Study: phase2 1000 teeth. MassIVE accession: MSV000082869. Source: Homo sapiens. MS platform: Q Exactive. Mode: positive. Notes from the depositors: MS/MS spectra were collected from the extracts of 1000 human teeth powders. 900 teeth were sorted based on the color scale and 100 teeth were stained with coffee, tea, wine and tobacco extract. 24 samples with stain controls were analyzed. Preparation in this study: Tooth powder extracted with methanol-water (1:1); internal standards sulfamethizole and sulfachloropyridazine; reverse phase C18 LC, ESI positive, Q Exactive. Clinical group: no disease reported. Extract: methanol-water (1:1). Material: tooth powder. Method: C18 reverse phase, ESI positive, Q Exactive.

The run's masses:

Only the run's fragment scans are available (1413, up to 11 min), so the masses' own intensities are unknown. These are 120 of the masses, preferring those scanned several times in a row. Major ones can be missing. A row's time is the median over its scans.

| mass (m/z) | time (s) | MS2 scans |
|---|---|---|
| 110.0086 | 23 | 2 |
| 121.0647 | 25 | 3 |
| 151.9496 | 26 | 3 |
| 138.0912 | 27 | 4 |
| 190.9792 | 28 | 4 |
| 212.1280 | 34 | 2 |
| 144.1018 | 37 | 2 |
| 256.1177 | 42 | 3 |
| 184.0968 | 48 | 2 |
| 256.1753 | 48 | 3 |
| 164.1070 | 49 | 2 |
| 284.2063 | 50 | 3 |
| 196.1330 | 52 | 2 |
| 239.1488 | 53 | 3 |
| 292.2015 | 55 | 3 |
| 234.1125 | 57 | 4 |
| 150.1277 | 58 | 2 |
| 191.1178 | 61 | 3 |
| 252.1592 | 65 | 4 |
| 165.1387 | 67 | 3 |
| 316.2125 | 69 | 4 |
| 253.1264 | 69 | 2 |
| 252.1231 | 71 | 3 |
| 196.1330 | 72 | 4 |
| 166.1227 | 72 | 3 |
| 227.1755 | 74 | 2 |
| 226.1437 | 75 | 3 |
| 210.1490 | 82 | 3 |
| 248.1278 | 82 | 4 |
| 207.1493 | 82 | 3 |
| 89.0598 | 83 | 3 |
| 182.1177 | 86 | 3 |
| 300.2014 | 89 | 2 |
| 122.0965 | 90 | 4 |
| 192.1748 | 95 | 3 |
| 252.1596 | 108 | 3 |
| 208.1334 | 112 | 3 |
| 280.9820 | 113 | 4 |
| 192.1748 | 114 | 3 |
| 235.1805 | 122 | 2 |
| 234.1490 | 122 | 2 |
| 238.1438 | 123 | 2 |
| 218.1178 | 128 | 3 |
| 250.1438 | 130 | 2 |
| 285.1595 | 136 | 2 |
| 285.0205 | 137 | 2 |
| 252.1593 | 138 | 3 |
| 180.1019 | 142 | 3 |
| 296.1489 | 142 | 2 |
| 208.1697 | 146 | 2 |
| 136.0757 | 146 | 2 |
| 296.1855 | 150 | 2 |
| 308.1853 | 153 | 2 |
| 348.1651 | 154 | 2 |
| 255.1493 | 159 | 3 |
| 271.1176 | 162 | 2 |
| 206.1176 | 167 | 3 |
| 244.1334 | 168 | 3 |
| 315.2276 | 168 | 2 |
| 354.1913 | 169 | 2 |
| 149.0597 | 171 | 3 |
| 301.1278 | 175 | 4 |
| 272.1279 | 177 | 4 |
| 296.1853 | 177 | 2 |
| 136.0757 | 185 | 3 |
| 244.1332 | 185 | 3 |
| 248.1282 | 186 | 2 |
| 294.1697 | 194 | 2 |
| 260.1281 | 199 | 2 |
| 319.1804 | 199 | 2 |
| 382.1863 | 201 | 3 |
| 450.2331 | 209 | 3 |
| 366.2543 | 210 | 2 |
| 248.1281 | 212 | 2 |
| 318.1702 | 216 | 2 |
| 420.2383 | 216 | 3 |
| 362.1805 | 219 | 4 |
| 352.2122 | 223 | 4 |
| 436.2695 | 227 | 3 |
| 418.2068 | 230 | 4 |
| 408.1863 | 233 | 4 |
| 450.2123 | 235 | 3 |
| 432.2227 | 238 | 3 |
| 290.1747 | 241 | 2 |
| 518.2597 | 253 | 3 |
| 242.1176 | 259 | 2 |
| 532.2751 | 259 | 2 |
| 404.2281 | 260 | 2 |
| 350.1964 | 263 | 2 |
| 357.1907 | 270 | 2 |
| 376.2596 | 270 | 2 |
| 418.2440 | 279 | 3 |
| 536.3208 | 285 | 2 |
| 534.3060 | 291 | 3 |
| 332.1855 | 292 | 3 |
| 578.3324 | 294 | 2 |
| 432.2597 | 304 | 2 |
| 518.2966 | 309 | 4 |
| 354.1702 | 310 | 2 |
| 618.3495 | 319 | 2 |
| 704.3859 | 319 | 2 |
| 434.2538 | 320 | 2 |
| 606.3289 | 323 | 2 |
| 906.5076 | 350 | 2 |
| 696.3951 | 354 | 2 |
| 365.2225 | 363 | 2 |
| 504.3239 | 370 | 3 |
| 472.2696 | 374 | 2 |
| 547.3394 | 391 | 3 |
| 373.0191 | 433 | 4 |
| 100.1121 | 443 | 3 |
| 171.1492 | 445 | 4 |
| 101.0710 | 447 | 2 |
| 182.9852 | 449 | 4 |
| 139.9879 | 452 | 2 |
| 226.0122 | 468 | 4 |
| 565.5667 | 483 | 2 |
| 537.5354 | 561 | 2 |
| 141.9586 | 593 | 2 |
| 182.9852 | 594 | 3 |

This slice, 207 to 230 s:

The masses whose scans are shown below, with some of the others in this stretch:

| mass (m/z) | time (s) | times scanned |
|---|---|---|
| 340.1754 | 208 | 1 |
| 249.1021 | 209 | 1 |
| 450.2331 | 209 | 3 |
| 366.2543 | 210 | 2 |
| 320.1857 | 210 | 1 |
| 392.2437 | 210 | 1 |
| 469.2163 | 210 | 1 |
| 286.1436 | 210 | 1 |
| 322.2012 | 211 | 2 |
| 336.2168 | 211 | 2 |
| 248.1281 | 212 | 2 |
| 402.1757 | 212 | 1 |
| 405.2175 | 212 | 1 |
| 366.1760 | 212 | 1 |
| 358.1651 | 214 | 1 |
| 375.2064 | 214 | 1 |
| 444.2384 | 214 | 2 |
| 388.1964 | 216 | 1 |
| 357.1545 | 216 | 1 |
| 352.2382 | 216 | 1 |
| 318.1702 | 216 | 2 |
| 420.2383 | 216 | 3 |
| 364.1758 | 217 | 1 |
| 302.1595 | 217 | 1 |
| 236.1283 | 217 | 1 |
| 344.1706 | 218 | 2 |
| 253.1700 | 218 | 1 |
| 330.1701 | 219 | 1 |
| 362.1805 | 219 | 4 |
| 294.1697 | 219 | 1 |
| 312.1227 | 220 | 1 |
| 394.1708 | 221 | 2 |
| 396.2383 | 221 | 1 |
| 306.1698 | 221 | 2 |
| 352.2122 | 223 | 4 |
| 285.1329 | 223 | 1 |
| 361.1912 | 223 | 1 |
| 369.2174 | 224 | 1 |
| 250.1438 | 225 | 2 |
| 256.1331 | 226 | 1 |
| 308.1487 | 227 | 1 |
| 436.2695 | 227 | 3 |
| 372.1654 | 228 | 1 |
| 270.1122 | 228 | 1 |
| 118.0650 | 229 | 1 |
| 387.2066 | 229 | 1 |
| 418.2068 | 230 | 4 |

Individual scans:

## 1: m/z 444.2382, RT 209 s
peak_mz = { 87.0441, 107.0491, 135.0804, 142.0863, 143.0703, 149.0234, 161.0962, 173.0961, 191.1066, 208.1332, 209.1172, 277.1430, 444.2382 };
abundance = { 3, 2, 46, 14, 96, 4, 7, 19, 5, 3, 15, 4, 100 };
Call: Likely formula C25H33NO6 ([M+H]+, ion C25H34NO6+).
Possible structures (probability):
  C=C(C)C(=O)OCC(O)COc1ccc(C(C)(C)c2ccc(OCC(O)CN)cc2)cc1 as [M+H]+ (in silico) 9%
  C=C(C)C(=O)OCC(O)COc1ccc(C(C)(C)c2ccc(OCC3CO3)cc2)cc1 as [M+NH4]+ 4%
  not listed 87%
Annotated peaks:
  m/z 135.0804 C9H11O+
  m/z 142.0863 C7H12NO2+
  m/z 143.0703 C7H11O3+
  m/z 149.0234 C8H5O3+
  m/z 161.0962 C11H13O+
  m/z 173.0961 C12H13O+
  m/z 191.1066 C12H15O2+
  m/z 209.1172 C12H17O3+
  m/z 444.2382 C25H34NO6+ precursor

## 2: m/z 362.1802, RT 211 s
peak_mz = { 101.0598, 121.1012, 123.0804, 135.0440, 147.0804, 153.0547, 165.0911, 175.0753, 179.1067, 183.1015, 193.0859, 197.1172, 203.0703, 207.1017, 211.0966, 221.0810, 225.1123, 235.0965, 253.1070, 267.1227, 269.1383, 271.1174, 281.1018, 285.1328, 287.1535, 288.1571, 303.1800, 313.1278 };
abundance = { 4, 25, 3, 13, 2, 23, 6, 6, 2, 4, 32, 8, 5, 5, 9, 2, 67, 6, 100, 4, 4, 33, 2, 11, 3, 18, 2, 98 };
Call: Likely formula C16H24O8 ([M+NH4]+, ion C16H28NO8+).
Annotated peaks:
  m/z 121.1012 C9H13+
  m/z 135.0440 C8H7O2+
  m/z 153.0547 C8H9O3+
  m/z 165.0911 C10H13O2+
  m/z 175.0753 C11H11O2+
  m/z 183.1015 C10H15O3+
  m/z 193.0859 C11H13O3+
  m/z 197.1172 C11H17O3+
  m/z 211.0966 C11H15O4+
  m/z 225.1123 C12H17O4+
  m/z 235.0965 C13H15O4+
  m/z 253.1070 C13H17O5+
  m/z 271.1174 C13H19O6+
  m/z 285.1328 C14H21O6+
  m/z 313.1278 C15H21O7+

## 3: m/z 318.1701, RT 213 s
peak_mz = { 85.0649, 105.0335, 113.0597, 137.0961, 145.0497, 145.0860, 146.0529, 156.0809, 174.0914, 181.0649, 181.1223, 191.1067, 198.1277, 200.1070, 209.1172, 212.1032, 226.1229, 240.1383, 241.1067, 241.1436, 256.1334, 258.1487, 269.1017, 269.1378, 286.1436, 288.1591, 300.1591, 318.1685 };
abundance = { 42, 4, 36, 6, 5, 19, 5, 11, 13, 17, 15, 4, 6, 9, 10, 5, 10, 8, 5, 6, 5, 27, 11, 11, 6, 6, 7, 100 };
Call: Composition C18H24NO4+; not identified further.
Annotated peaks:
  m/z 85.0649 C5H9O+
  m/z 105.0335 C7H5O+
  m/z 113.0597 C6H9O2+
  m/z 137.0961 C9H13O+
  m/z 145.0497 C6H9O4+
  m/z 145.0860 C7H13O3+
  m/z 156.0809 C11H10N+
  m/z 174.0914 C11H12NO+
  m/z 181.1223 C11H17O2+
  m/z 191.1067 C12H15O2+
  m/z 198.1277 C14H16N+
  m/z 200.1070 C13H14NO+
  m/z 209.1172 C12H17O3+
  m/z 226.1229 C15H16NO+
  m/z 240.1383 C16H18NO+
  m/z 241.1436 C13H21O4+
  m/z 256.1334 C16H18NO2+
  m/z 258.1487 C16H20NO2+
  m/z 286.1436 C17H20NO3+
  m/z 288.1591 C17H22NO3+
  m/z 300.1591 C18H22NO3+
  m/z 318.1685 C18H24NO4+ precursor

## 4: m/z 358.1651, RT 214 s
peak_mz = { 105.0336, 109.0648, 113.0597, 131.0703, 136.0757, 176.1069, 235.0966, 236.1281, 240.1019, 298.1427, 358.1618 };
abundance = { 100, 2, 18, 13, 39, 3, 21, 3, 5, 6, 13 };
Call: Best ion formula, uncertain: C20H24NO5+.
Annotated peaks:
  m/z 105.0336 C7H5O+
  m/z 113.0597 C6H9O2+
  m/z 131.0703 C6H11O3+
  m/z 136.0757 C8H10NO+
  m/z 235.0966 C13H15O4+
  m/z 240.1019 C15H14NO2+
  m/z 298.1427 C18H20NO3+
  m/z 358.1618 C20H24NO5+ precursor

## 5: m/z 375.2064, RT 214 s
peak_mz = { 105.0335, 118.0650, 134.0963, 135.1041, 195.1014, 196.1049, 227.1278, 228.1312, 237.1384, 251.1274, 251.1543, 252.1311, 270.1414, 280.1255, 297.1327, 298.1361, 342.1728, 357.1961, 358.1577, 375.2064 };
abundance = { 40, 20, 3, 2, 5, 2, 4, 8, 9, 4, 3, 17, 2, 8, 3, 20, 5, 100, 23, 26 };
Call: Likely formula C24H26N2O2 ([M+H]+, ion C24H27N2O2+).
Possible structures for C24H26N2O2 [M+H]+ (probability):
  O=C(O)c1ccccc1-c1ccc(CCc2ncc(CC3CCCC3)[nH]2)cc1 13%
  not listed 87%
Annotated peaks:
  m/z 105.0335 C7H5O+
  m/z 118.0650 C8H8N+
  m/z 237.1384 C16H17N2+
  m/z 298.1361 C22H18O+•
  m/z 357.1961 C24H25N2O+
  m/z 375.2064 C24H27N2O2+ precursor

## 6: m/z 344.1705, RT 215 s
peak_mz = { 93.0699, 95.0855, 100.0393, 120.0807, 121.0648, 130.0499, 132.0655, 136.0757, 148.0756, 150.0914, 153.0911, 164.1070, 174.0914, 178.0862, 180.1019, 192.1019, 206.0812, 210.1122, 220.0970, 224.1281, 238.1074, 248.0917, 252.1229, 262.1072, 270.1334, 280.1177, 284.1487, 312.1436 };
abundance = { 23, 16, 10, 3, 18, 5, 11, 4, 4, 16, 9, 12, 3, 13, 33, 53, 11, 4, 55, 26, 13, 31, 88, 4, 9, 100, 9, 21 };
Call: Likely formula C16H25NO7 ([M+H]+, ion C16H26NO7+).
Annotated peaks:
  m/z 93.0699 C7H9+
  m/z 95.0855 C7H11+
  m/z 100.0393 C4H6NO2+
  m/z 121.0648 C8H9O+
  m/z 130.0499 C5H8NO3+
  m/z 132.0655 C5H10NO3+
  m/z 150.0914 C9H12NO+
  m/z 153.0911 C9H13O2+
  m/z 164.1070 C10H14NO+
  m/z 178.0862 C10H12NO2+
  m/z 180.1019 C10H14NO2+
  m/z 192.1019 C11H14NO2+
  m/z 224.1281 C12H18NO3+
  m/z 238.1074 C12H16NO4+
  m/z 248.0917 C13H14NO4+
  m/z 252.1229 C13H18NO4+
  m/z 262.1072 C14H16NO4+
  m/z 270.1334 C13H20NO5+
  m/z 280.1177 C14H18NO5+
  m/z 284.1487 C14H22NO5+
  m/z 312.1436 C15H22NO6+

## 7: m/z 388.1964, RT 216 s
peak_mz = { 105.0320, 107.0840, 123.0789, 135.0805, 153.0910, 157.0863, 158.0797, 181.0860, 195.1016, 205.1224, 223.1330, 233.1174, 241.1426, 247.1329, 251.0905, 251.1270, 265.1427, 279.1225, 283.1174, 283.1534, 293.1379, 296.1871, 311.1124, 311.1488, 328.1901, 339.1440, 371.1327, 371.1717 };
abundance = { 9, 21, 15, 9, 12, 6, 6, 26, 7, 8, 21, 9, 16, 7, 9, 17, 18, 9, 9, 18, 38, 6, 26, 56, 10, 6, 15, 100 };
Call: Best ion formula, uncertain: C18H30NO8+.
Annotated peaks:
  m/z 135.0805 C9H11O+
  m/z 153.0910 C9H13O2+
  m/z 157.0863 C8H13O3+
  m/z 181.0860 C10H13O3+
  m/z 195.1016 C11H15O3+
  m/z 205.1224 C13H17O2+
  m/z 223.1330 C13H19O3+
  m/z 241.1426 C13H21O4+
  m/z 247.1329 C15H19O3+
  m/z 251.1270 C14H19O4+
  m/z 265.1427 C15H21O4+
  m/z 279.1225 C15H19O5+
  m/z 283.1174 C14H19O6+
  m/z 283.1534 C15H23O5+
  m/z 293.1379 C16H21O5+
  m/z 311.1124 C15H19O7+
  m/z 311.1488 C16H23O6+
  m/z 339.1440 C17H23O7+
  m/z 371.1717 C18H27O8+

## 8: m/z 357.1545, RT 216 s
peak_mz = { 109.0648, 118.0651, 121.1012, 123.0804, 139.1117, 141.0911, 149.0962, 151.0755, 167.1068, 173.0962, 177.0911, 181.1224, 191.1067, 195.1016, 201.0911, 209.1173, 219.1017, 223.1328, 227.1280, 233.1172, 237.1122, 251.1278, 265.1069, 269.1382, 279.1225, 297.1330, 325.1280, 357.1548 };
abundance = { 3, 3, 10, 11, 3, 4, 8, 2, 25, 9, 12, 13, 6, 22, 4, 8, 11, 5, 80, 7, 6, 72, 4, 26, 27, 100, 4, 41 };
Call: Composition C17H25O8+; not identified further.
Annotated peaks:
  m/z 121.1012 C9H13+
  m/z 123.0804 C8H11O+
  m/z 149.0962 C10H13O+
  m/z 167.1068 C10H15O2+
  m/z 173.0962 C12H13O+
  m/z 177.0911 C11H13O2+
  m/z 181.1224 C11H17O2+
  m/z 191.1067 C12H15O2+
  m/z 195.1016 C11H15O3+
  m/z 209.1173 C12H17O3+
  m/z 219.1017 C13H15O3+
  m/z 223.1328 C13H19O3+
  m/z 227.1280 C12H19O4+
  m/z 233.1172 C14H17O3+
  m/z 237.1122 C13H17O4+
  m/z 251.1278 C14H19O4+
  m/z 265.1069 C14H17O5+
  m/z 269.1382 C14H21O5+
  m/z 279.1225 C15H19O5+
  m/z 297.1330 C15H21O6+
  m/z 325.1280 C16H21O7+
  m/z 357.1548 C17H25O8+ precursor

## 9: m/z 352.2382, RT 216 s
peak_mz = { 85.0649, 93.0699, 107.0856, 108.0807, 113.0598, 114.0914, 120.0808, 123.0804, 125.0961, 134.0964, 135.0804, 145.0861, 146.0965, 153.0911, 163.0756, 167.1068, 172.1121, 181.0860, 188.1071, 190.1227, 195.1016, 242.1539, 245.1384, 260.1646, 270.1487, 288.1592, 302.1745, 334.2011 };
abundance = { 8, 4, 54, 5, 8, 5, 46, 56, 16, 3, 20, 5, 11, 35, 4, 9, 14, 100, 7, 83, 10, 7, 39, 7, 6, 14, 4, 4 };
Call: By mass alone: 172.1121 C12H14N+, 146.0965 C10H12N+, 135.0804 C9H11O+, 125.0961 C8H13O+, 123.0804 C8H11O+, 120.0808 C8H10N+, 113.0598 C6H9O2+, 108.0807 C7H10N+, 107.0856 C8H11+, 85.0649 C5H9O+. Possible markers: 120.0808 (phenylalanine immonium).

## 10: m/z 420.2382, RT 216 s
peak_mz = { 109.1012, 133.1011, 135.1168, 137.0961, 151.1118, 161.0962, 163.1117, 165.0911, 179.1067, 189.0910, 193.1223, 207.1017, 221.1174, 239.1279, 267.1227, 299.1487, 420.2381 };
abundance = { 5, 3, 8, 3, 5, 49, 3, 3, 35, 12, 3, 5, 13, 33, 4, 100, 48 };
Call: Best ion formula, uncertain: C23H34NO6+.
Annotated peaks:
  m/z 109.1012 C8H13+
  m/z 135.1168 C10H15+
  m/z 151.1118 C10H15O+
  m/z 161.0962 C11H13O+
  m/z 179.1067 C11H15O2+
  m/z 189.0910 C12H13O2+
  m/z 207.1017 C12H15O3+
  m/z 221.1174 C13H17O3+
  m/z 239.1279 C13H19O4+
  m/z 299.1487 C15H23O6+
  m/z 420.2381 C23H34NO6+ precursor

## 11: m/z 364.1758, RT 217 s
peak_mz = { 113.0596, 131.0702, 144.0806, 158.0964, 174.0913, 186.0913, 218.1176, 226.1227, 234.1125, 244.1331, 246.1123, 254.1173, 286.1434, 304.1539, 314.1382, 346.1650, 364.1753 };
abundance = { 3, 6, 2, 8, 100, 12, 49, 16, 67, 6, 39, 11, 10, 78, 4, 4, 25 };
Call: Composition C19H26NO6+; not identified further.
Annotated peaks:
  m/z 131.0702 C6H11O3+
  m/z 158.0964 C11H12N+
  m/z 174.0913 C11H12NO+
  m/z 186.0913 C12H12NO+
  m/z 218.1176 C13H16NO2+
  m/z 226.1227 C15H16NO+
  m/z 234.1125 C13H16NO3+
  m/z 244.1331 C15H18NO2+
  m/z 246.1123 C14H16NO3+
  m/z 254.1173 C16H16NO2+
  m/z 286.1434 C17H20NO3+
  m/z 304.1539 C17H22NO4+
  m/z 314.1382 C18H20NO4+
  m/z 364.1753 C19H26NO6+ precursor

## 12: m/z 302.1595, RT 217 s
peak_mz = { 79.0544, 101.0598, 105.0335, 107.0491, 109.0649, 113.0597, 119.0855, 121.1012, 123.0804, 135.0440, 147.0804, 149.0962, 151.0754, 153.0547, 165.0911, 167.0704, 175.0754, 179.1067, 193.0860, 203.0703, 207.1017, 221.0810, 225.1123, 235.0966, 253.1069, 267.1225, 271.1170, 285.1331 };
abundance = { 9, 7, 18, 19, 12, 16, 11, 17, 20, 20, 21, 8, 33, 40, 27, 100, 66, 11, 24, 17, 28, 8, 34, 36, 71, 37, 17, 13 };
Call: Likely formula C14H20O6 ([M+NH4]+, ion C14H24NO6+).
Annotated peaks:
  m/z 79.0544 C6H7+
  m/z 101.0598 C5H9O2+
  m/z 105.0335 C7H5O+
  m/z 107.0491 C7H7O+
  m/z 109.0649 C7H9O+
  m/z 113.0597 C6H9O2+
  m/z 119.0855 C9H11+
  m/z 121.1012 C9H13+
  m/z 123.0804 C8H11O+
  m/z 135.0440 C8H7O2+
  m/z 147.0804 C10H11O+
  m/z 149.0962 C10H13O+
  m/z 151.0754 C9H11O2+
  m/z 153.0547 C8H9O3+
  m/z 165.0911 C10H13O2+
  m/z 167.0704 C9H11O3+
  m/z 175.0754 C11H11O2+
  m/z 179.1067 C11H15O2+
  m/z 193.0860 C11H13O3+
  m/z 203.0703 C12H11O3+
  m/z 207.1017 C12H15O3+
  m/z 221.0810 C12H13O4+
  m/z 225.1123 C12H17O4+
  m/z 235.0966 C13H15O4+
  m/z 253.1069 C13H17O5+
  m/z 267.1225 C14H19O5+
  m/z 271.1170 C13H19O6+
  m/z 285.1331 C14H21O6+

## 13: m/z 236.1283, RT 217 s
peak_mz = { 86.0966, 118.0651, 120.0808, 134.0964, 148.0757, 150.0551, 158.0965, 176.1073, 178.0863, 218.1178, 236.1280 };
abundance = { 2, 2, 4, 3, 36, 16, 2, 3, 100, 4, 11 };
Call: Likely formula C13H17NO3 ([M+H]+, ion C13H18NO3+).
Annotated peaks:
  m/z 120.0808 C8H10N+
  m/z 148.0757 C9H10NO+
  m/z 150.0551 C8H8NO2+
  m/z 178.0863 C10H12NO2+
  m/z 236.1280 C13H18NO3+ precursor

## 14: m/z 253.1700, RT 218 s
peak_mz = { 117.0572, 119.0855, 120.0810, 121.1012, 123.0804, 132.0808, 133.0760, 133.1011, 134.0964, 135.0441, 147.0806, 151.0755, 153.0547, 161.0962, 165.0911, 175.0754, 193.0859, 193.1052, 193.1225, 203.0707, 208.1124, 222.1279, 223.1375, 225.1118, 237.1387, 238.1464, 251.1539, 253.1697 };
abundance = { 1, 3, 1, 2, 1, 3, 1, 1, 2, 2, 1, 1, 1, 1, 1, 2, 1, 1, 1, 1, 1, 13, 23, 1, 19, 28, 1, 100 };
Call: Best ion formula, uncertain: C17H21N2+.
Annotated peaks:
  m/z 119.0855 C9H11+
  m/z 121.1012 C9H13+
  m/z 132.0808 C9H10N+
  m/z 134.0964 C9H12N+
  m/z 222.1279 C16H16N+
  m/z 237.1387 C16H17N2+
  m/z 238.1464 C16H18N2+•
  m/z 253.1697 C17H21N2+ precursor

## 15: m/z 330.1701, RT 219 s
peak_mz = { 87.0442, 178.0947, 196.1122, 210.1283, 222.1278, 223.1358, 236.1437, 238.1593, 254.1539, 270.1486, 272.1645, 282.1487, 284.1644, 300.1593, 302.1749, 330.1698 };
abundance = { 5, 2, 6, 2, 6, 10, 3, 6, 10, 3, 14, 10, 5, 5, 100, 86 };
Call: Likely formula C19H23NO4 ([M+H]+, ion C19H24NO4+).
Annotated peaks:
  m/z 87.0442 C4H7O2+
  m/z 196.1122 C14H14N+
  m/z 222.1278 C16H16N+
  m/z 238.1593 C17H20N+
  m/z 254.1539 C17H20NO+
  m/z 272.1645 C17H22NO2+
  m/z 282.1487 C18H20NO2+
  m/z 284.1644 C18H22NO2+
  m/z 300.1593 C18H22NO3+
  m/z 302.1749 C18H24NO3+
  m/z 330.1698 C19H24NO4+ precursor

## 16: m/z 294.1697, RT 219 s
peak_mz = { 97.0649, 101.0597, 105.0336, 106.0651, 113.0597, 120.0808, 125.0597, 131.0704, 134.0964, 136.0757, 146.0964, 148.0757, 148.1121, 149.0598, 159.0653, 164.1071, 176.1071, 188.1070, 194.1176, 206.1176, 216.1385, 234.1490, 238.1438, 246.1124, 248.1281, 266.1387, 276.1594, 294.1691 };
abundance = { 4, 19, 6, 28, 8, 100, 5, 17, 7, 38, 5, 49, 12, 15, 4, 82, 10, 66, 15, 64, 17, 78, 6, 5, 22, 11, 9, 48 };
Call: Composition C16H24NO4+; not identified further.
Annotated peaks:
  m/z 101.0597 C5H9O2+
  m/z 105.0336 C7H5O+
  m/z 106.0651 C7H8N+
  m/z 113.0597 C6H9O2+
  m/z 120.0808 C8H10N+
  m/z 125.0597 C7H9O2+
  m/z 131.0704 C6H11O3+
  m/z 134.0964 C9H12N+
  m/z 136.0757 C8H10NO+
  m/z 146.0964 C10H12N+
  m/z 148.0757 C9H10NO+
  m/z 148.1121 C10H14N+
  m/z 149.0598 C9H9O2+
  m/z 164.1071 C10H14NO+
  m/z 176.1071 C11H14NO+
  m/z 188.1070 C12H14NO+
  m/z 194.1176 C11H16NO2+
  m/z 206.1176 C12H16NO2+
  m/z 216.1385 C14H18NO+
  m/z 234.1490 C14H20NO2+
  m/z 238.1438 C13H20NO3+
  m/z 246.1124 C14H16NO3+
  m/z 248.1281 C14H18NO3+
  m/z 266.1387 C14H20NO4+
  m/z 276.1594 C16H22NO3+
  m/z 294.1691 C16H24NO4+ precursor

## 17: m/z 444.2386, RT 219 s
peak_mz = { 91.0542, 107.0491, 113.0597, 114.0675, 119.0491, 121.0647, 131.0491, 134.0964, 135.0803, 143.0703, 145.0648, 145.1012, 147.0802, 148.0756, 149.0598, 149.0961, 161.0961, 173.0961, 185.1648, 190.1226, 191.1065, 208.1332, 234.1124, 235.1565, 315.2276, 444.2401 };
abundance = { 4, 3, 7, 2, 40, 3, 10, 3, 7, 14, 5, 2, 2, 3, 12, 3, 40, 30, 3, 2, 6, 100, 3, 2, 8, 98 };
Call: Composition C25H34NO6+; not identified further.
Annotated peaks:
  m/z 113.0597 C6H9O2+
  m/z 119.0491 C8H7O+
  m/z 131.0491 C9H7O+
  m/z 135.0803 C9H11O+
  m/z 143.0703 C7H11O3+
  m/z 145.0648 C10H9O+
  m/z 149.0598 C9H9O2+
  m/z 161.0961 C11H13O+
  m/z 173.0961 C12H13O+
  m/z 191.1065 C12H15O2+
  m/z 208.1332 C12H18NO2+
  m/z 444.2401 C25H34NO6+ precursor

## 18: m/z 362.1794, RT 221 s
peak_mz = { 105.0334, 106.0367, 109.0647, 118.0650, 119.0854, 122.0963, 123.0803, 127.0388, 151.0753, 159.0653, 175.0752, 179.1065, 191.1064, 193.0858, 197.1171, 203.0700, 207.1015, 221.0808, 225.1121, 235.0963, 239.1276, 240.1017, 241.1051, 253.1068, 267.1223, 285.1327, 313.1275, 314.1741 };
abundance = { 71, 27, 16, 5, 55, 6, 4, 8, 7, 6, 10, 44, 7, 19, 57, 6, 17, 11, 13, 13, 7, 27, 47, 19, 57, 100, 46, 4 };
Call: Best ion formula, uncertain: C16H28NO8+. A better scan would help confirm this.
Annotated peaks:
  m/z 105.0334 C7H5O+
  m/z 109.0647 C7H9O+
  m/z 118.0650 C8H8N+
  m/z 119.0854 C9H11+
  m/z 122.0963 C8H12N+
  m/z 127.0388 C6H7O3+
  m/z 151.0753 C9H11O2+
  m/z 159.0653 C7H11O4+
  m/z 175.0752 C11H11O2+
  m/z 179.1065 C11H15O2+
  m/z 191.1064 C12H15O2+
  m/z 193.0858 C11H13O3+
  m/z 197.1171 C11H17O3+
  m/z 225.1121 C12H17O4+
  m/z 235.0963 C13H15O4+
  m/z 239.1276 C13H19O4+
  m/z 253.1068 C13H17O5+
  m/z 267.1223 C14H19O5+
  m/z 285.1327 C14H21O6+
  m/z 313.1275 C15H21O7+

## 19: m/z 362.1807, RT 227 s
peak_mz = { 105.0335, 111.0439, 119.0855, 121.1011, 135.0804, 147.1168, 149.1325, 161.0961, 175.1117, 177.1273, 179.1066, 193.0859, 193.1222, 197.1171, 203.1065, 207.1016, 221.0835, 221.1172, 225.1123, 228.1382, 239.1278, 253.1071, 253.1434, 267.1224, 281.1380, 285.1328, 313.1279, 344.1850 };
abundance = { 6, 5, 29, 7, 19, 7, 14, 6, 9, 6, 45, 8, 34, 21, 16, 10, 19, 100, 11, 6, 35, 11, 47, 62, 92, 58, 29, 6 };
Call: Best ion formula, uncertain: C16H28NO8+.
Annotated peaks:
  m/z 105.0335 C7H5O+
  m/z 111.0439 C6H7O2+
  m/z 119.0855 C9H11+
  m/z 121.1011 C9H13+
  m/z 135.0804 C9H11O+
  m/z 147.1168 C11H15+
  m/z 149.1325 C11H17+
  m/z 161.0961 C11H13O+
  m/z 175.1117 C12H15O+
  m/z 177.1273 C12H17O+
  m/z 179.1066 C11H15O2+
  m/z 193.0859 C11H13O3+
  m/z 193.1222 C12H17O2+
  m/z 197.1171 C11H17O3+
  m/z 203.1065 C13H15O2+
  m/z 221.1172 C13H17O3+
  m/z 225.1123 C12H17O4+
  m/z 228.1382 C15H18NO+
  m/z 239.1278 C13H19O4+
  m/z 253.1071 C13H17O5+
  m/z 253.1434 C14H21O4+
  m/z 267.1224 C14H19O5+
  m/z 281.1380 C15H21O5+
  m/z 285.1328 C14H21O6+
  m/z 313.1279 C15H21O7+

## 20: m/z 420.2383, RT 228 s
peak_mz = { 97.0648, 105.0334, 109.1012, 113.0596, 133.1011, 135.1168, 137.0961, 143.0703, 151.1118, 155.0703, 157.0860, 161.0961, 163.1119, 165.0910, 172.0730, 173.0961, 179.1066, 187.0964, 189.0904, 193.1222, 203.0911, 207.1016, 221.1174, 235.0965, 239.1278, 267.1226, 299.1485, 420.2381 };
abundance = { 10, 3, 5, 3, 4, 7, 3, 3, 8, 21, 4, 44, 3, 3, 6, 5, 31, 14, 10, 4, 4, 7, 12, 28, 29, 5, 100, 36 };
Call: Best ion formula, uncertain: C23H34NO6+.
Annotated peaks:
  m/z 97.0648 C6H9O+
  m/z 109.1012 C8H13+
  m/z 133.1011 C10H13+
  m/z 135.1168 C10H15+
  m/z 151.1118 C10H15O+
  m/z 155.0703 C8H11O3+
  m/z 161.0961 C11H13O+
  m/z 173.0961 C12H13O+
  m/z 179.1066 C11H15O2+
  m/z 187.0964 C9H15O4+
  m/z 189.0904 C12H13O2+
  m/z 193.1222 C12H17O2+
  m/z 207.1016 C12H15O3+
  m/z 221.1174 C13H17O3+
  m/z 235.0965 C13H15O4+
  m/z 239.1278 C13H19O4+
  m/z 267.1226 C14H19O5+
  m/z 299.1485 C15H23O6+
  m/z 420.2381 C23H34NO6+ precursor

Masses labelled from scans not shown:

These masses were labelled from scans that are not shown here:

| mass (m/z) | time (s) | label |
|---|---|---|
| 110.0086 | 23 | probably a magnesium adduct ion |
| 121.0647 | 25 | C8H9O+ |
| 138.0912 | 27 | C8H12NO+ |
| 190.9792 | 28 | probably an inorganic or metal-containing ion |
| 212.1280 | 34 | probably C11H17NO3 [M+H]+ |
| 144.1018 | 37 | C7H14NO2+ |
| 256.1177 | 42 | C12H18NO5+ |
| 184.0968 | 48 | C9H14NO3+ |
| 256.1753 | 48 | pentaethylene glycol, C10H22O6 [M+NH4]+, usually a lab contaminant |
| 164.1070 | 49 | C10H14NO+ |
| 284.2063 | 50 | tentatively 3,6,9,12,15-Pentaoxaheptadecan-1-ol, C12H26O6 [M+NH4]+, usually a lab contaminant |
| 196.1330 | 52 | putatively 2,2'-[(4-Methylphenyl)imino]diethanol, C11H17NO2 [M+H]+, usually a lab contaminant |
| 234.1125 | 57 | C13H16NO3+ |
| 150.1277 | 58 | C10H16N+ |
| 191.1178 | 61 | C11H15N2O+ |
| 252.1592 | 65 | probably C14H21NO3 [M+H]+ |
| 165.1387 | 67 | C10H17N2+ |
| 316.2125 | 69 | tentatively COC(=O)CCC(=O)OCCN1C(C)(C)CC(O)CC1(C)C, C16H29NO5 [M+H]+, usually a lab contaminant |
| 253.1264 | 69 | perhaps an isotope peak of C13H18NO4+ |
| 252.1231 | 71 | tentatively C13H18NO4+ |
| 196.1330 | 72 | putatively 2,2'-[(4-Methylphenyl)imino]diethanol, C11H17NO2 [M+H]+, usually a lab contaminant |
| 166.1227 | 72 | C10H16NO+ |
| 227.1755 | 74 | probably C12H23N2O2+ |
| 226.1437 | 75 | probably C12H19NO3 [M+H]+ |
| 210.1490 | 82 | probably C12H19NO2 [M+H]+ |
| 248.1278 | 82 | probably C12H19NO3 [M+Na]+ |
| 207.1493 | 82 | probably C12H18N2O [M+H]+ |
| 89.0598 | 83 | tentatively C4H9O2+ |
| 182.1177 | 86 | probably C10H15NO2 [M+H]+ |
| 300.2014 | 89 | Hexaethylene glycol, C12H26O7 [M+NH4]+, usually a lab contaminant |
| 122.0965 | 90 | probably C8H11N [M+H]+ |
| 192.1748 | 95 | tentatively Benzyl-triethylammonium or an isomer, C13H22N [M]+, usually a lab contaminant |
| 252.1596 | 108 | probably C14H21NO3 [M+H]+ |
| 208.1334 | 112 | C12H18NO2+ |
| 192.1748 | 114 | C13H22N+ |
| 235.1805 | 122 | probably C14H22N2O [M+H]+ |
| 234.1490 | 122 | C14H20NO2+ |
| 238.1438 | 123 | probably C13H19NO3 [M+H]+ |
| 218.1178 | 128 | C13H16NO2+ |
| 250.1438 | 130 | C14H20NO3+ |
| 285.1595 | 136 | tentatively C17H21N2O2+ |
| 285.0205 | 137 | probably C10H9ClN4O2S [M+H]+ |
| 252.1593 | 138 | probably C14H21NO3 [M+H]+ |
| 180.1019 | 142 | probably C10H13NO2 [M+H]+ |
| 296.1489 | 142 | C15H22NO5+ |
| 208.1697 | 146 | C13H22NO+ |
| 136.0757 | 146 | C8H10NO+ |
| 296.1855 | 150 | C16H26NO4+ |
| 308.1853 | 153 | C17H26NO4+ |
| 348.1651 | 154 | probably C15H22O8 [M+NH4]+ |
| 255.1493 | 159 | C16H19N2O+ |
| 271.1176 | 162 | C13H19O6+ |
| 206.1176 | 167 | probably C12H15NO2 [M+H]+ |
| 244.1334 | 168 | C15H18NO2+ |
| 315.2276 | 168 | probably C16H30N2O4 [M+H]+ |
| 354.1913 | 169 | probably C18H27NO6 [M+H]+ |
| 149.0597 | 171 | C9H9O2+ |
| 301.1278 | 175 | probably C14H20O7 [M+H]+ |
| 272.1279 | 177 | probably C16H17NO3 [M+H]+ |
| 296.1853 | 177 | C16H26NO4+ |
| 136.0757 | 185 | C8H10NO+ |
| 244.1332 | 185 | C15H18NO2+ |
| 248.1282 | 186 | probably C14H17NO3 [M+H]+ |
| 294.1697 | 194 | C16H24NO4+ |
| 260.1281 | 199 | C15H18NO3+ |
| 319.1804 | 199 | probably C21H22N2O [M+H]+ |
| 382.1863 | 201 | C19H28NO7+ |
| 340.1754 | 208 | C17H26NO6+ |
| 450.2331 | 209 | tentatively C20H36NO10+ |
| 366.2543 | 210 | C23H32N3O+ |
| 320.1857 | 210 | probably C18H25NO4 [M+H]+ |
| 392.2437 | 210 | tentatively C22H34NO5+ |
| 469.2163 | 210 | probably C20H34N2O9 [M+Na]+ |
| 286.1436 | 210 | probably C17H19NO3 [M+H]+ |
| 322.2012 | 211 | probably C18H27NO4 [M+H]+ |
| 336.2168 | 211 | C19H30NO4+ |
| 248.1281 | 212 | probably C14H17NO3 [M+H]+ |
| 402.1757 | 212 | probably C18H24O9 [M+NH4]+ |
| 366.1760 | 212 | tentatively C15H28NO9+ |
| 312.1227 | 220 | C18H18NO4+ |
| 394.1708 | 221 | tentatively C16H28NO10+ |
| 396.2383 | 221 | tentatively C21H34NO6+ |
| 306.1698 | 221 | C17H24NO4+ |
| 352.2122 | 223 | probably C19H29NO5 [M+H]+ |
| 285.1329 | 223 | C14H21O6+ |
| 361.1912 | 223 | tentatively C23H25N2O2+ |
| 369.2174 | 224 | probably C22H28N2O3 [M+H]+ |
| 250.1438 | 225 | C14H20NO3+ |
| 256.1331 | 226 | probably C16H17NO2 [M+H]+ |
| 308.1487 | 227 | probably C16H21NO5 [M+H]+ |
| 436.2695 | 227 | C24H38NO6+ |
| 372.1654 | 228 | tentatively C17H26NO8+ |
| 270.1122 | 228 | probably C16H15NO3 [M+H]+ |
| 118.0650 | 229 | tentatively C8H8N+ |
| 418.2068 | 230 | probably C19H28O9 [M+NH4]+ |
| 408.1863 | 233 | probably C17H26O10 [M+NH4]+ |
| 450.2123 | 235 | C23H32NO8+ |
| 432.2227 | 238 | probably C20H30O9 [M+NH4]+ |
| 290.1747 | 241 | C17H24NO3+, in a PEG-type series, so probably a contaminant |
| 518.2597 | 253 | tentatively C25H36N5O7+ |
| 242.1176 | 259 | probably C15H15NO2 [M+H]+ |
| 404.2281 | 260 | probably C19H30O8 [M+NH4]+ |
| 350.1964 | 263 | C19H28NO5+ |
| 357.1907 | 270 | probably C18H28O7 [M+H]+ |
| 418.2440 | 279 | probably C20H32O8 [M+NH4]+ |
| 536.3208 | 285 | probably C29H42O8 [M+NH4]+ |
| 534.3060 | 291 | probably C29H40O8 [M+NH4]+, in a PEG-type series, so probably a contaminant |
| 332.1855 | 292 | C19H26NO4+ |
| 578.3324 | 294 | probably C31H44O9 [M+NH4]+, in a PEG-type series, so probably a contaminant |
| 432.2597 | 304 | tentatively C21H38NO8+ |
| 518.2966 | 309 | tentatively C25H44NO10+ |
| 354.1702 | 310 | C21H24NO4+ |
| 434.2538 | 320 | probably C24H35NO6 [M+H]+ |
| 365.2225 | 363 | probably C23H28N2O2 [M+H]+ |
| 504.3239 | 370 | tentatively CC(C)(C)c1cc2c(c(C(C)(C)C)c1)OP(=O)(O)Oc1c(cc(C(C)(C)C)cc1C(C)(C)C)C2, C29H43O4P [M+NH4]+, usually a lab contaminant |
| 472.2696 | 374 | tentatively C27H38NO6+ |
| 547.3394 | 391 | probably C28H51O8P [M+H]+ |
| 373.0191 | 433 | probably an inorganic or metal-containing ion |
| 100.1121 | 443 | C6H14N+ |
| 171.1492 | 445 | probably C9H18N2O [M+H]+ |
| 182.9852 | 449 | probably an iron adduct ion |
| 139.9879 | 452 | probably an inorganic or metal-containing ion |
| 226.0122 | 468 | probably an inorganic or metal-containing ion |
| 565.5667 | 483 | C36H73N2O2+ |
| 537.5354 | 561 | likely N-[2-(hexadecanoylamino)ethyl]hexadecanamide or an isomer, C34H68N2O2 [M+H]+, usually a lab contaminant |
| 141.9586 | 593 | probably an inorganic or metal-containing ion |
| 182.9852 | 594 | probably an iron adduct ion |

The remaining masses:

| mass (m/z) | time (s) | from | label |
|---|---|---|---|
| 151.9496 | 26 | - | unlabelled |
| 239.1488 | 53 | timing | probably [M+H]+ of the molecule that gives 256.1753 (pentaethylene glycol), usually a lab contaminant |
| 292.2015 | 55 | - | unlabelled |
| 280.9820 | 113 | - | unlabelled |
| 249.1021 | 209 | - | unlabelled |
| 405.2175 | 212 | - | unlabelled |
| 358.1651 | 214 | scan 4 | tentatively C20H24NO5+ |
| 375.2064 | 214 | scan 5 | probably C24H26N2O2 [M+H]+ |
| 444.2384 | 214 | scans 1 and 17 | probably C25H33NO6 [M+H]+ |
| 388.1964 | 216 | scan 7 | tentatively C18H30NO8+ |
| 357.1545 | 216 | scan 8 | C17H25O8+ |
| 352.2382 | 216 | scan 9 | unlabelled |
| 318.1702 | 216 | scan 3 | C18H24NO4+ |
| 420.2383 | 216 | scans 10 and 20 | tentatively C23H34NO6+ |
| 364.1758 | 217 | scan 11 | C19H26NO6+ |
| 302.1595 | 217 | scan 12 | probably C14H20O6 [M+NH4]+ |
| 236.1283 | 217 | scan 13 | probably C13H17NO3 [M+H]+ |
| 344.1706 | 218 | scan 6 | probably C16H25NO7 [M+H]+ |
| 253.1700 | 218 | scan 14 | tentatively C17H21N2+ |
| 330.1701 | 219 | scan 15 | probably C19H23NO4 [M+H]+ |
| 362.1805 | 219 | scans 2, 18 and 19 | probably C16H24O8 [M+NH4]+ |
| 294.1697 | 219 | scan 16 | C16H24NO4+ |
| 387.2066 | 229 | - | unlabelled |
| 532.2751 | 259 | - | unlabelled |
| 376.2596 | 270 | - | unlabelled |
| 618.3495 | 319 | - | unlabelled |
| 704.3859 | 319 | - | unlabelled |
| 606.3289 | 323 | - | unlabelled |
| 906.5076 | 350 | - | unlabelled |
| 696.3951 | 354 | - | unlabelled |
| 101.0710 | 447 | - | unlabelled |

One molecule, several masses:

- At 48 s, 2 masses probably come from one molecule, pentaethylene glycol (C10H22O6), usually a lab contaminant: 256.1753 [M+NH4]+ and 239.1488 [M+H]+.